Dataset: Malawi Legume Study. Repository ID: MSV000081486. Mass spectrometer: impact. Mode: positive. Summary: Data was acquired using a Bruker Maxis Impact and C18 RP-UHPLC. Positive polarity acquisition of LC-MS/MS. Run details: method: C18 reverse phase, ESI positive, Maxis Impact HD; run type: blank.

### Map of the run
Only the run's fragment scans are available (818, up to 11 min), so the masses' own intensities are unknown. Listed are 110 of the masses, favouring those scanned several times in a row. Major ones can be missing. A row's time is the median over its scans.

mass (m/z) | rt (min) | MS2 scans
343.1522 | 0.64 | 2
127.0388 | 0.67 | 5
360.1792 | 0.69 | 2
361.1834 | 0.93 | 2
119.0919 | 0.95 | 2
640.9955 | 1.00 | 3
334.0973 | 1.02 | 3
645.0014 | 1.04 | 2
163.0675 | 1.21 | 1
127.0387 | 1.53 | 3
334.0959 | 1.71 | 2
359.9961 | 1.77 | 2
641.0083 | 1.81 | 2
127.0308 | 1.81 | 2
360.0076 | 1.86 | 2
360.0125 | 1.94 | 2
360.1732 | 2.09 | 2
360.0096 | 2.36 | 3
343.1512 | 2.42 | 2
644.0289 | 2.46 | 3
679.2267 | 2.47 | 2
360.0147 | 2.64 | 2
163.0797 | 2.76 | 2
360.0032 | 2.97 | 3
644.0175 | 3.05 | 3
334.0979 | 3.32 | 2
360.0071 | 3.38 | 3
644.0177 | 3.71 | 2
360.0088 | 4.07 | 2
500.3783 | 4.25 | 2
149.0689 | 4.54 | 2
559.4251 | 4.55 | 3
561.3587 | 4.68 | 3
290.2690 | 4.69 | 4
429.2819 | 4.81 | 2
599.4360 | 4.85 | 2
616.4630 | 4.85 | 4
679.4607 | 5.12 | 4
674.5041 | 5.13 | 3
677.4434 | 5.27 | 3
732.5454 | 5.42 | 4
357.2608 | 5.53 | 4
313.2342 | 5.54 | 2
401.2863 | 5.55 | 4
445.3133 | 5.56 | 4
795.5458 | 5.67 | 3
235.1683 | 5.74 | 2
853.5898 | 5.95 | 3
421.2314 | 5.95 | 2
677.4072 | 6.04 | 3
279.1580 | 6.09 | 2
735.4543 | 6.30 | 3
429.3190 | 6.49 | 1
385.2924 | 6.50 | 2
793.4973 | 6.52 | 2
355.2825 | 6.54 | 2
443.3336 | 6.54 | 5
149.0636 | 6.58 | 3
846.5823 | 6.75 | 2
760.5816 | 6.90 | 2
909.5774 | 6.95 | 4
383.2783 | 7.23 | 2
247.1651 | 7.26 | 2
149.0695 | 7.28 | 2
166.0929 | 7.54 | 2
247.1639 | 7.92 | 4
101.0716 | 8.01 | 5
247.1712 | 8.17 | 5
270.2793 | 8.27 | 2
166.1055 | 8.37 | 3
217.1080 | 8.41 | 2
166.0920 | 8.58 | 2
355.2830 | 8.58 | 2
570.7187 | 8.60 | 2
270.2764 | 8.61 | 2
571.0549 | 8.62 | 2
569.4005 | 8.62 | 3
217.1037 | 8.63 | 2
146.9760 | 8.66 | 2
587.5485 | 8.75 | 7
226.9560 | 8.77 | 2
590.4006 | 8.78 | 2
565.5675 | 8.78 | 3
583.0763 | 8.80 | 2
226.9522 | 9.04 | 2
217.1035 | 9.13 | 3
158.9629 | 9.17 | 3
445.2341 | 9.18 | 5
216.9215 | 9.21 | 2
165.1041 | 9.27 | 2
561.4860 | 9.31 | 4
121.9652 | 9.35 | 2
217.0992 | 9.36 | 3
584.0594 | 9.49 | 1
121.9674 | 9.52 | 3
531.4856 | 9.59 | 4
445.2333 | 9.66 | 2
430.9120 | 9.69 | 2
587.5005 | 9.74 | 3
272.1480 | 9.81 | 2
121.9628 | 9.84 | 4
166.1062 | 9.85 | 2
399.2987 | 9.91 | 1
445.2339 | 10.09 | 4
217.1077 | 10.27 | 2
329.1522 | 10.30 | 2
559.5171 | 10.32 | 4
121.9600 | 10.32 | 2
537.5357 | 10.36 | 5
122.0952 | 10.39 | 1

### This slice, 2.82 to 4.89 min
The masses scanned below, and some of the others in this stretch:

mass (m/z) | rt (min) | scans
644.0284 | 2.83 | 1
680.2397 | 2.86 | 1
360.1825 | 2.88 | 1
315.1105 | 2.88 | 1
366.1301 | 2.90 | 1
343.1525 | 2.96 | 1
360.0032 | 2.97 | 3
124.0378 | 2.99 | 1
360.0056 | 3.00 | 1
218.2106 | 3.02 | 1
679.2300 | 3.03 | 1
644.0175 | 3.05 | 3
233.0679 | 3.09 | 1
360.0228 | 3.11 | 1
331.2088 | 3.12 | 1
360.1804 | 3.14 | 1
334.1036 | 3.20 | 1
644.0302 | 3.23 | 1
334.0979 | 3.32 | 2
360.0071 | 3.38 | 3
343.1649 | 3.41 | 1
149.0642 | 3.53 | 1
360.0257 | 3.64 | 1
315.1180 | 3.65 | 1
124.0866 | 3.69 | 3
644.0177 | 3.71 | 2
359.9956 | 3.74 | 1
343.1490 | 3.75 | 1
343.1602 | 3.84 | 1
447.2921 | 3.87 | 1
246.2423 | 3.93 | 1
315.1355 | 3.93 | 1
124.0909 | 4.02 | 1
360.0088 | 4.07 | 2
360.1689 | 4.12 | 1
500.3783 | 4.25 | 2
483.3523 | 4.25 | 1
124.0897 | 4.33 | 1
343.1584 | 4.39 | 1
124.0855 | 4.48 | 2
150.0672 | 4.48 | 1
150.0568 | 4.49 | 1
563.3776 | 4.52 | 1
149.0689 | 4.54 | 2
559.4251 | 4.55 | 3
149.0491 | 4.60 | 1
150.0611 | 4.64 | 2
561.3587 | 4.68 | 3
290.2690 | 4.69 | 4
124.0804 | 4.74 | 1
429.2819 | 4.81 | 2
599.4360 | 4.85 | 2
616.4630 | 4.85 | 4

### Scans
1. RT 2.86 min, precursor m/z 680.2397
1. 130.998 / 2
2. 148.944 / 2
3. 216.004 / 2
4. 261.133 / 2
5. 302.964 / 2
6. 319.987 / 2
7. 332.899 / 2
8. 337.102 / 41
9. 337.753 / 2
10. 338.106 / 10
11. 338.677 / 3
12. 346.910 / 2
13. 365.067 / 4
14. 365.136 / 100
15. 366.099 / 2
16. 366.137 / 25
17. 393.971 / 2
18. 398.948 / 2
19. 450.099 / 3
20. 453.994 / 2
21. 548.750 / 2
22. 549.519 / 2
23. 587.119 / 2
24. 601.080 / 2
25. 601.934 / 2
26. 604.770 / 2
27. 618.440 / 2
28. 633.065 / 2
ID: Tentative formulas, best first: C28H42NO18+ 0.46.

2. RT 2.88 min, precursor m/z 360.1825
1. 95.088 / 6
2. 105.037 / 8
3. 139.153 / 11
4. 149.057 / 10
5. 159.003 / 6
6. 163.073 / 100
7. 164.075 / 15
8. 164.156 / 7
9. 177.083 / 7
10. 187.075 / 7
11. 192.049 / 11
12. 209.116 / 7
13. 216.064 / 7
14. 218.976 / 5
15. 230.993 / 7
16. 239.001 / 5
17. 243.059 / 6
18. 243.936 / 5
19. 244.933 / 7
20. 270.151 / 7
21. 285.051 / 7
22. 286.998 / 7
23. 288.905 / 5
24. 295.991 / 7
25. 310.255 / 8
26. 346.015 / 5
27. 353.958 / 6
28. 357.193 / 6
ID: Ion formula probably C20H26NO5+. This scan alone may not settle the call. Some main peaks are unassigned, so the spectrum may be mixed.

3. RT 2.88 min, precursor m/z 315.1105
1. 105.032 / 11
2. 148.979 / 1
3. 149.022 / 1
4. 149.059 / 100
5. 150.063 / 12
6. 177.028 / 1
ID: Tentative formulas, best first: C15H15N4O4+ 0.11.

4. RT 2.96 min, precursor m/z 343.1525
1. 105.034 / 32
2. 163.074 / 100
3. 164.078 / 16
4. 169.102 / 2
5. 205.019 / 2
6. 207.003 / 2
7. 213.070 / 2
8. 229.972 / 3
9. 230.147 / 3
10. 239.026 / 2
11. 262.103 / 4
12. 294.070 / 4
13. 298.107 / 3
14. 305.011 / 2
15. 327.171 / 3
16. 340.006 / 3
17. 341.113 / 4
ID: Tentatively Di(propylene glycol) dibenzoate, CC(COCC(C)OC(=O)c1ccccc1)OC(=O)c1ccccc1 (C20H22O5, [M+H]+). This scan alone may not settle the call. Estimated probability 0.54.
Chance of each structure for C20H22O5 [M+H]+:
  Di(propylene glycol) dibenzoate, CC(COCC(C)OC(=O)c1ccccc1)OC(=O)c1ccccc1: 0.54
  other: 0.46
Peak assignments:
  m/z 105.034 C7H5O+
  m/z 163.074 C10H11O2+

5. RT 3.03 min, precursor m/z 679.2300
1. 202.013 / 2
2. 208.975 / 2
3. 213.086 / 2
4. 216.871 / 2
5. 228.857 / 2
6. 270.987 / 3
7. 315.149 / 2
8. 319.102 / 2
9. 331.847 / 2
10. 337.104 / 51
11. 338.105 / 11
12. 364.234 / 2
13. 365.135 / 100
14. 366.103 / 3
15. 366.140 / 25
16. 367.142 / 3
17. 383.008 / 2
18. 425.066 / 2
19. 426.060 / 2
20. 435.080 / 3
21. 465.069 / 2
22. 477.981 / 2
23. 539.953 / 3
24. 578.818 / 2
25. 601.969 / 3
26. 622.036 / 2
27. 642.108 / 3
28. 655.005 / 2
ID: Tentative formulas, best first: C26H39N4O17+ 0.13.

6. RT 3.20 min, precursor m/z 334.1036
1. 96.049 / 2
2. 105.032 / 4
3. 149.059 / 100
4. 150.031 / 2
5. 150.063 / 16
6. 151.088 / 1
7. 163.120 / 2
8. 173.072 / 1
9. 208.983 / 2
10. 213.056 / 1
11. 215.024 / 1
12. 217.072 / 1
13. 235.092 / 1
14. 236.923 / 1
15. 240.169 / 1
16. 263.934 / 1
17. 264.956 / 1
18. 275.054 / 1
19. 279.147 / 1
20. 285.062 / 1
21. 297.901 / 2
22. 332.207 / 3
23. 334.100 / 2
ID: Tentative formulas, best first: C15H16N3O6+ 0.46.

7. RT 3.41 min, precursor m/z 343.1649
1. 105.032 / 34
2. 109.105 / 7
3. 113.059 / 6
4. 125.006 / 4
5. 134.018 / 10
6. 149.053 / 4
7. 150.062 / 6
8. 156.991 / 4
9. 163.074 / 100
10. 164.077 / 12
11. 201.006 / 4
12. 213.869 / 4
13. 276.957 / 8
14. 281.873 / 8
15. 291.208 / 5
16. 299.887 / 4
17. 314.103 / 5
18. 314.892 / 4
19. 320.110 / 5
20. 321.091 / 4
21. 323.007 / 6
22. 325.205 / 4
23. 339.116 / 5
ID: Ion formula probably C19H23N2O4+. This scan alone may not settle the call.

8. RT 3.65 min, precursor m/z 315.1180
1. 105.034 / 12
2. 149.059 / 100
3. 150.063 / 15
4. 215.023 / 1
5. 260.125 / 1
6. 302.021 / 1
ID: Tentative formulas, best first: C13H19N2O7+ 0.19.

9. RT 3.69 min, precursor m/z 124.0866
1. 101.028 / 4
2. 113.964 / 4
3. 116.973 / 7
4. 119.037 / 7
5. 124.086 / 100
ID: Ion formula probably C6H10N3+. This scan alone may not settle the call.

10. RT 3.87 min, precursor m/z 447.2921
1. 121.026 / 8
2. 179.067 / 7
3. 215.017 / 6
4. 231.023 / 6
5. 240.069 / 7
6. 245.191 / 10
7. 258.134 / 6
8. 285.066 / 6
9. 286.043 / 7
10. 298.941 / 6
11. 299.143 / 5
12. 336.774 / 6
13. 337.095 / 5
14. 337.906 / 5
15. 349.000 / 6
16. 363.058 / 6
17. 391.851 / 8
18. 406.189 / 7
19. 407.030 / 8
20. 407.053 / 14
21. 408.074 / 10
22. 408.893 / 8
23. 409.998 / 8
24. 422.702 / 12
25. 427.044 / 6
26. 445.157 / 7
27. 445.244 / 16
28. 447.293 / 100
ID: Ion formula probably C21H44NaO8+. Another ion of the same compound would help confirm this.

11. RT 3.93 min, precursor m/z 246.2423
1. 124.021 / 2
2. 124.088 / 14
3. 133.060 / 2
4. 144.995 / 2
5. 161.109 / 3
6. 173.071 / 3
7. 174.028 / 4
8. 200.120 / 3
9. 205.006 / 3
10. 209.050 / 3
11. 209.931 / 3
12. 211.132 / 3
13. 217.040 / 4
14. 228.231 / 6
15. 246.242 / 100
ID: Ion formula probably C14H32NO2+.

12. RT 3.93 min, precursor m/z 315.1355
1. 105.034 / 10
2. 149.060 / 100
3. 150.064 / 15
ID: C17H19N2O4+; most likely C17H18N2O4 as [M+H]+. No structure assigned. This scan alone may not settle the call. Estimated probability 0.82.
Peak assignments:
  m/z 105.034 C7H5O+
  m/z 149.060 C9H9O2+

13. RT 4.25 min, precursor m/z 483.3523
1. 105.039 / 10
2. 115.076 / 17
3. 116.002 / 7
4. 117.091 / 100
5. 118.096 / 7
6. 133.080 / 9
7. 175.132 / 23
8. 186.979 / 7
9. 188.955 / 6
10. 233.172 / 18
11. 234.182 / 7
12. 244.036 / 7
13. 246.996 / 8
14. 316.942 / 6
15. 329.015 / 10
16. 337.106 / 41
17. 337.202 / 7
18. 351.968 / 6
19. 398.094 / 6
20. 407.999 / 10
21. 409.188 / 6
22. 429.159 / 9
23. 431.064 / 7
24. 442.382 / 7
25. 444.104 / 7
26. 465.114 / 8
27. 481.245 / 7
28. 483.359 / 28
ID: Likely PPG (8), CC(O)COC(C)COC(C)COC(C)COC(C)COC(C)COC(C)COC(C)CO (C24H50O9, [M+H]+). Estimated probability 0.83. Likely class: Organooxygen compounds.
Chance of each structure for C24H50O9 [M+H]+:
  PPG (8), CC(O)COC(C)COC(C)COC(C)COC(C)COC(C)COC(C)COC(C)CO: 0.83
  CC(O)COC(C)COC(C)COC(C)COCC(C)OCC(C)OCC(C)OCC(C)O: 0.04
  other: 0.13
Peak assignments:
  m/z 115.076 C6H11O2+
  m/z 117.091 C6H13O2+
  m/z 175.132 C9H19O3+

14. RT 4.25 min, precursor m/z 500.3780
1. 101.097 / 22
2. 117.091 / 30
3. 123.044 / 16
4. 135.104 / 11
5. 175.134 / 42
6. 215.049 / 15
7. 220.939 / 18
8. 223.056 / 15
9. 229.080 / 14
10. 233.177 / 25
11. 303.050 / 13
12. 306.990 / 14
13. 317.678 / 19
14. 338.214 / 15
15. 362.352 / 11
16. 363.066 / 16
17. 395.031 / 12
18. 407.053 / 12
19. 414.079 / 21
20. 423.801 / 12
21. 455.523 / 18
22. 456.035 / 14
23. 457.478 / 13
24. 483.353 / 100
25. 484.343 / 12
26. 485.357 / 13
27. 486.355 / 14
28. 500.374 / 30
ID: Elutes with scan 13, and together they fit one molecule, C24H50O9, as [M+H]+ there and [M+NH4]+ here. So this ion is probably C24H54NO9+.

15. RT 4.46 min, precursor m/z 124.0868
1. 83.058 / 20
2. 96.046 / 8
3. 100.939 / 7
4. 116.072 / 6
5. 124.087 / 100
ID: Ion formula probably C6H10N3+.

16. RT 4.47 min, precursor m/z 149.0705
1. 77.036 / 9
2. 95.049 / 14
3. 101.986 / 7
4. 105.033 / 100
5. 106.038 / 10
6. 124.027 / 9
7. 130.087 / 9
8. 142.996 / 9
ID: Ion formula probably C8H9N2O+. This scan alone may not settle the call. Estimated probability 0.59.
Peak assignments:
  m/z 95.049 C6H7O+ (C2H2N2 lost)
  m/z 105.033 C7H5O+ (CH4N2 lost)

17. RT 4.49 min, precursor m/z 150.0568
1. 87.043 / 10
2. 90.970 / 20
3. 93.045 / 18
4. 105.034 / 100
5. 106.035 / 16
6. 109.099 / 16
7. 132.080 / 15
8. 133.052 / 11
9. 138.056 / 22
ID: Small ions: 87.043 C4H7O2+.

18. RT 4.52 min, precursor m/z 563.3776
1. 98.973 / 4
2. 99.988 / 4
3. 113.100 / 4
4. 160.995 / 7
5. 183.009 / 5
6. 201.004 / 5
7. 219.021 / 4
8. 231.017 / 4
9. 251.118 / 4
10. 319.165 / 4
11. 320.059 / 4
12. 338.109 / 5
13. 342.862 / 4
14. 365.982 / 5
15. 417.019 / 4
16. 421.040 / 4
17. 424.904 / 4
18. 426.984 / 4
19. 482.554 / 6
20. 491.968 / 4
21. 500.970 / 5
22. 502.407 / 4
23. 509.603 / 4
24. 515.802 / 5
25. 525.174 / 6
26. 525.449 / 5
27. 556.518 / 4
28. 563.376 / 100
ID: The ion is C27H56NaO10+. Another ion of the same compound would help confirm this.

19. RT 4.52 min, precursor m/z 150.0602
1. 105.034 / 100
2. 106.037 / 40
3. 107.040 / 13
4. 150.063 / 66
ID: Ion formula probably C7H10NaO2+. The selected precursor is its M+1 isotope peak.

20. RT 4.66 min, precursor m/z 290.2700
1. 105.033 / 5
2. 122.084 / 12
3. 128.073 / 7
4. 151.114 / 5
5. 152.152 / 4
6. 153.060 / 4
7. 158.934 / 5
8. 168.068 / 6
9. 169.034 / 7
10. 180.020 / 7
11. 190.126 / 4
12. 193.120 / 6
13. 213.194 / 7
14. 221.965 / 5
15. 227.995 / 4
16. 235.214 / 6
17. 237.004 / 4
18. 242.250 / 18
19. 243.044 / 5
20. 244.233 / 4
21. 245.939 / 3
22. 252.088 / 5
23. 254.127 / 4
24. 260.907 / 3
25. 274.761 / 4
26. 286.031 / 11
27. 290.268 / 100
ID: Ion formula probably C16H36NO3+. This scan alone may not settle the call.

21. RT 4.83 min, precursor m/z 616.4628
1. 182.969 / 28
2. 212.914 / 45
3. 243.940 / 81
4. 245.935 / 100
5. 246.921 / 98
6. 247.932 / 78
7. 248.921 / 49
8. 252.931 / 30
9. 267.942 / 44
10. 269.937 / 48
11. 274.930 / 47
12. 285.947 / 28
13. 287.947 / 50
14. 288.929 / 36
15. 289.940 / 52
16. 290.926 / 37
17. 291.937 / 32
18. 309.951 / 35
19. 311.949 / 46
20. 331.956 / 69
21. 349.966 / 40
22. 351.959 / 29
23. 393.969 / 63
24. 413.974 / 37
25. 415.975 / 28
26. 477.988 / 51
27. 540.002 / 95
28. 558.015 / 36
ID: The ion is C30H66NO11+. This scan alone may not settle the call. Some main peaks are unassigned, so the spectrum may be mixed.

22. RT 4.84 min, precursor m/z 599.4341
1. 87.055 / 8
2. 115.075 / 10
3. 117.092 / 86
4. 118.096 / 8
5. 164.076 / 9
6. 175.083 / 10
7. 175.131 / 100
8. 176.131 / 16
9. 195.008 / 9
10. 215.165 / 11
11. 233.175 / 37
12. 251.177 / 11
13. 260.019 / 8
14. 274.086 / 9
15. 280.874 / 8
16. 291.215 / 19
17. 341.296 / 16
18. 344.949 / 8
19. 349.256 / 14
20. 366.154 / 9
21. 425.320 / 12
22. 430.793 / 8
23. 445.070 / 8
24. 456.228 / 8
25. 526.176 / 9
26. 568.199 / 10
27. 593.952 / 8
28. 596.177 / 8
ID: Ion formula probably C30H63O11+. Estimated probability 0.65.
Peak assignments:
  m/z 115.075 C6H11O2+
  m/z 117.092 C6H13O2+
  m/z 215.165 C12H23O3+
  m/z 233.175 C12H25O4+
  m/z 291.215 C15H31O5+
  m/z 349.256 C18H37O6+

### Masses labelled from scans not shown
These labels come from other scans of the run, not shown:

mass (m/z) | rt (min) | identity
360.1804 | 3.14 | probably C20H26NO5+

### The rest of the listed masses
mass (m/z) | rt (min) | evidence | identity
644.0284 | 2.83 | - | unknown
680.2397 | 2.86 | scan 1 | unknown
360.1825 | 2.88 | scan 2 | tentatively C20H26NO5+ (the spectrum may be mixed)
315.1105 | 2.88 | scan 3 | unknown
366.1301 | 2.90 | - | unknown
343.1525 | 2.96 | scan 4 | tentatively Di(propylene glycol) dibenzoate, C20H22O5 [M+H]+, usually a lab contaminant
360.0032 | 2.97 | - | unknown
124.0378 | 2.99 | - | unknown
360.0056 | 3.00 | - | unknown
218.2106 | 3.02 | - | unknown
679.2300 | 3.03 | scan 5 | unknown
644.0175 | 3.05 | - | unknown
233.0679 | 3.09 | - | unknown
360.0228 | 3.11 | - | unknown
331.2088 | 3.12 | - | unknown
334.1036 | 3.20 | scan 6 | unknown
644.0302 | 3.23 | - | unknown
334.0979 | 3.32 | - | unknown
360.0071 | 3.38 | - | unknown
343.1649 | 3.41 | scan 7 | tentatively C19H23N2O4+
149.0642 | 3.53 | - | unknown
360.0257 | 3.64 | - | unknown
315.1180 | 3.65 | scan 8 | unknown
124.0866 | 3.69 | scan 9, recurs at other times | tentatively C6H10N3+ (perhaps background, or a peak's tail)
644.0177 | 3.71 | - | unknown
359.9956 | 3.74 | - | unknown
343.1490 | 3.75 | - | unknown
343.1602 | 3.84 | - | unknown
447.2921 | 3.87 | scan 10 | tentatively C21H44NaO8+
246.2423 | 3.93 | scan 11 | tentatively C14H32NO2+
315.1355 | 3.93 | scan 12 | probably C17H18N2O4 [M+H]+
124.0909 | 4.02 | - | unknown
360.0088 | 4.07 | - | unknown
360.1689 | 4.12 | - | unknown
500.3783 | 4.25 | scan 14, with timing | probably [M+NH4]+ of the molecule that gives 483.3523 (likely PPG (8)), usually a lab contaminant
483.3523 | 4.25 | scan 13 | likely PPG (8), C24H50O9 [M+H]+, usually a lab contaminant
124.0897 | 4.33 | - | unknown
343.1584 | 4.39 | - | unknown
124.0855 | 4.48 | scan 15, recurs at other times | tentatively C6H10N3+ (perhaps background, or a peak's tail)
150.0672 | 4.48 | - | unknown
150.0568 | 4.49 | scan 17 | unknown
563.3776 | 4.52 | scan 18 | probably C27H56NaO10+
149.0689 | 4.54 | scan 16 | tentatively C8H9N2O+
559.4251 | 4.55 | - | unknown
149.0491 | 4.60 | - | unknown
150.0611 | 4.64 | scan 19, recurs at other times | perhaps an isotope peak of C7H10NaO2+ (perhaps background, or a peak's tail)
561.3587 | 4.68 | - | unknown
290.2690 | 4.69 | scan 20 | tentatively C16H36NO3+
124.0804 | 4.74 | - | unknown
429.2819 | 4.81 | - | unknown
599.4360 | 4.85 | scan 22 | tentatively C30H63O11+
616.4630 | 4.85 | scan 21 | probably C30H66NO11+ (the spectrum may be mixed)

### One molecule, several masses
- At 4.25 min, 2 masses probably come from one molecule, likely PPG (8) (C24H50O9), usually a lab contaminant: 483.3523 [M+H]+ and 500.3783 [M+NH4]+.